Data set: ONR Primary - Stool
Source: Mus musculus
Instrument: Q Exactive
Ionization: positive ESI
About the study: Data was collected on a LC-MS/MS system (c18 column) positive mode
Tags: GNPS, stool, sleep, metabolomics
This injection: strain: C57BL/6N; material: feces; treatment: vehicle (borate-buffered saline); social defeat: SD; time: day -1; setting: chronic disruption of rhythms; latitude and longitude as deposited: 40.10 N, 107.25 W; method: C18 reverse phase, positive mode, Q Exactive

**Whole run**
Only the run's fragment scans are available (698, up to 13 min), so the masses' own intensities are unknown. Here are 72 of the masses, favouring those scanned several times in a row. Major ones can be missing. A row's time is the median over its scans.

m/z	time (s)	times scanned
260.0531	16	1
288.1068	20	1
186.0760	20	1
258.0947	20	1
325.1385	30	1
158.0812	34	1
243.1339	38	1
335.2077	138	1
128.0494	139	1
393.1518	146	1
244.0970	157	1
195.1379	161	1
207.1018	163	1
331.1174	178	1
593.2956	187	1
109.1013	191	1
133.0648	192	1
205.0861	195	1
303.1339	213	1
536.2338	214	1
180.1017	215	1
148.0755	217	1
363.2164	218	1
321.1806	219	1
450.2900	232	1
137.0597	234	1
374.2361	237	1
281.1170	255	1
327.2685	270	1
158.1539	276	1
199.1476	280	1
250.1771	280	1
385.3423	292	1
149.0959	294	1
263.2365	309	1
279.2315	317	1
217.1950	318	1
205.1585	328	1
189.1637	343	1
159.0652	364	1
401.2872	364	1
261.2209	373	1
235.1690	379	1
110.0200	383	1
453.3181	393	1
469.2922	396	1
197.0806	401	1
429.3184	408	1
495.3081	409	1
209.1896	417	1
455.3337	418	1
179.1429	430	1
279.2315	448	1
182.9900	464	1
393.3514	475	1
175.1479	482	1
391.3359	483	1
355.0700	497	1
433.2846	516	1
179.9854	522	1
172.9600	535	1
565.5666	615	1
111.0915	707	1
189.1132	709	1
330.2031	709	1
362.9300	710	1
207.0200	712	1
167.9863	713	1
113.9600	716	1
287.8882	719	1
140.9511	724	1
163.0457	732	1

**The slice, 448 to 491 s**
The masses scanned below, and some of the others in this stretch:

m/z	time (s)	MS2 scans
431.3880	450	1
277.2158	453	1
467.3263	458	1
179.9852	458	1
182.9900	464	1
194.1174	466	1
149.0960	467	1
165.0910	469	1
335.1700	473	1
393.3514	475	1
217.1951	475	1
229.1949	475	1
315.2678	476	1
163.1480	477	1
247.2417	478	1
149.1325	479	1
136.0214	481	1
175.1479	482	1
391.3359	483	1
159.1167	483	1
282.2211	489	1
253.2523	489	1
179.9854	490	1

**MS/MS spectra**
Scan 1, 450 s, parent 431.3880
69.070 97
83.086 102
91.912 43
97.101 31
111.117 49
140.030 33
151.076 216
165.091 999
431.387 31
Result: Tentatively alpha-Tocopherol, Cc1c(C)c2c(c(C)c1O)CCC(C)(CCCC(C)CCCC(C)CCCC(C)C)O2 or a related isomer (C29H50O2, [M+H]+). Class: Prenol lipids.
Peak formulas, by exact mass:
69.070 C5H9+
83.086 C6H11+
111.117 C8H15+
151.076 C9H11O2+
165.091 C10H13O2+
431.387 precursor

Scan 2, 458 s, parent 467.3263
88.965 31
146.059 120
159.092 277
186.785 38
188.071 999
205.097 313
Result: A weak lead: FA 18:2 amide of tryptophan, C29H42N2O3, [M+H]+.
Peak formulas, by exact mass:
146.059 C9H8NO+
159.092 C10H11N2+
188.071 C11H10NO2+
205.097 C11H13N2O2+

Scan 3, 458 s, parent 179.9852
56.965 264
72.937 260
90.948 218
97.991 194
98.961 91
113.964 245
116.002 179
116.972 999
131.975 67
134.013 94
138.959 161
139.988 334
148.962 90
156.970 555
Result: Reads as inorganic or metal-containing ion.

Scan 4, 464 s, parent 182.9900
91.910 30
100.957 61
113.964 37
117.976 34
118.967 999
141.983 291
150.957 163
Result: Reads as inorganic or metal-containing ion.

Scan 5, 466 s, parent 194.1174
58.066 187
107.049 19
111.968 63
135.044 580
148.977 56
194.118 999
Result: [M]+ of C11H16NO2; best candidate, uncertain: (4-carboxyphenyl)methyl-trimethylazanium, C[N+](C)(C)Cc1ccc(C(=O)O)cc1.
Candidates for C11H16NO2 [M]+, with the chance of each:
(4-carboxyphenyl)methyl-trimethylazanium, C[N+](C)(C)Cc1ccc(C(=O)O)cc1: 57%
(3-carboxyphenyl)methyl-trimethylazanium, C[N+](C)(C)Cc1cccc(C(=O)O)c1: 6%
not listed: 37%
Peak formulas, by exact mass:
58.066 C3H8N+ loss of C8H8O2
135.044 C8H7O2+ loss of C3H9N
194.118 precursor

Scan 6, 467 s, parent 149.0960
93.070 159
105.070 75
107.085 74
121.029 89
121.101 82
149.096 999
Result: C10H13O+; most likely C10H12O as [M+H]+. No structure assigned.
Candidates for C10H12O [M+H]+, with the chance of each:
tricyclo[4.2.2.01,5]dec-4-en-3-one, O=C1C=C2C3CCC2(CC3)C1: 22%
6a-methyl-1-methylidene-5,6-dihydro-4H-pentalen-2-one, C=C1C(=O)C=C2CCCC12C: 5%
4-(cyclohexen-1-yl)buta-1,3-dien-1-one, O=C=CC=CC1=CCCCC1: 4%
8-methyltetracyclo[4.3.0.01,3.06,8]nonan-9-one, CC12CC13CCC1CC13C2=O: 4%
not listed: 65%
Peak formulas, by exact mass:
93.070 C7H9+ loss of C3H4O
105.070 C8H9+ loss of C2H4O
107.085 C8H11+ loss of C2H2O
121.101 C9H13+ loss of CO
149.096 precursor

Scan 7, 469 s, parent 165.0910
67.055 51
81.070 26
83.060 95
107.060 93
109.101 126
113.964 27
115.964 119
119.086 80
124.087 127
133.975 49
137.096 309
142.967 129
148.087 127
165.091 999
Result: [M+H]+ of C10H12O2; best candidate, uncertain: Duroquinone, CC1=C(C)C(=O)C(C)=C(C)C1=O.

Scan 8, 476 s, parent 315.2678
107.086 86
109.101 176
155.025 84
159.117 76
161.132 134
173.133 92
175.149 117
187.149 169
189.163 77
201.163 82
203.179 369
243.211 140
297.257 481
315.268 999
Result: The ion is C22H35O+. Class: Steroids and steroid derivatives.
Peak formulas, by exact mass:
107.086 C8H11+
109.101 C8H13+
159.117 C12H15+ loss of C10H20O
161.132 C12H17+ loss of C10H18O
173.133 C13H17+ loss of C9H18O
175.149 C13H19+ loss of C9H16O
187.149 C14H19+ loss of C8H16O
189.163 C14H21+ loss of C8H14O
201.163 C15H21+ loss of C7H14O
203.179 C15H23+ loss of C7H12O
243.211 C18H27+ loss of C4H8O
297.257 C22H33+ loss of H2O
315.268 precursor

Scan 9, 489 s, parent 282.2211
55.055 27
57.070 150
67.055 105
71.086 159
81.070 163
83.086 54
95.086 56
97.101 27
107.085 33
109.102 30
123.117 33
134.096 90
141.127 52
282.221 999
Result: The ion is C20H28N+.
Peak formulas, by exact mass:
55.055 C4H7+
57.070 C4H9+
67.055 C5H7+
71.086 C5H11+
81.070 C6H9+
83.086 C6H11+ loss of C14H17N
95.086 C7H11+ loss of C13H17N
97.101 C7H13+ loss of C13H15N
107.085 C8H11+ loss of C12H17N
109.102 C8H13+ loss of C12H15N
123.117 C9H15+ loss of C11H13N
134.096 C9H12N+ loss of C11H16
282.221 precursor

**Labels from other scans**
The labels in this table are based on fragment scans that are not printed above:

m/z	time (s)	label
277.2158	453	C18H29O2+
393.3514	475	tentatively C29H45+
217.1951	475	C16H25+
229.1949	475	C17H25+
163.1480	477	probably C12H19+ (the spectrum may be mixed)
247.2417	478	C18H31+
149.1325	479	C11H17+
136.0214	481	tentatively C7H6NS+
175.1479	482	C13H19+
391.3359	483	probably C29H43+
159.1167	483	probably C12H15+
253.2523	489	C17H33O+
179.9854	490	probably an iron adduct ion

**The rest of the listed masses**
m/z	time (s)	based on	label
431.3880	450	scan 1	tentatively alpha-Tocopherol or an isomer, C29H50O2 [M+H]+
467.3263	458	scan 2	tentatively FA 18:2 amide of tryptophan, C29H42N2O3 [M+H]+
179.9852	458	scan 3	probably an inorganic or metal-containing ion
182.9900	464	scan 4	probably an inorganic or metal-containing ion
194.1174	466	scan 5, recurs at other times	tentatively (4-carboxyphenyl)methyl-trimethylazanium, C11H16NO2 [M]+, usually a lab contaminant (perhaps background, or a peak's tail)
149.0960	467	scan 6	probably C10H12O [M+H]+
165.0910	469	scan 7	tentatively Duroquinone, C10H12O2 [M+H]+
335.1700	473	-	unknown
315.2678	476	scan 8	C22H35O+
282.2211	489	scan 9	C20H28N+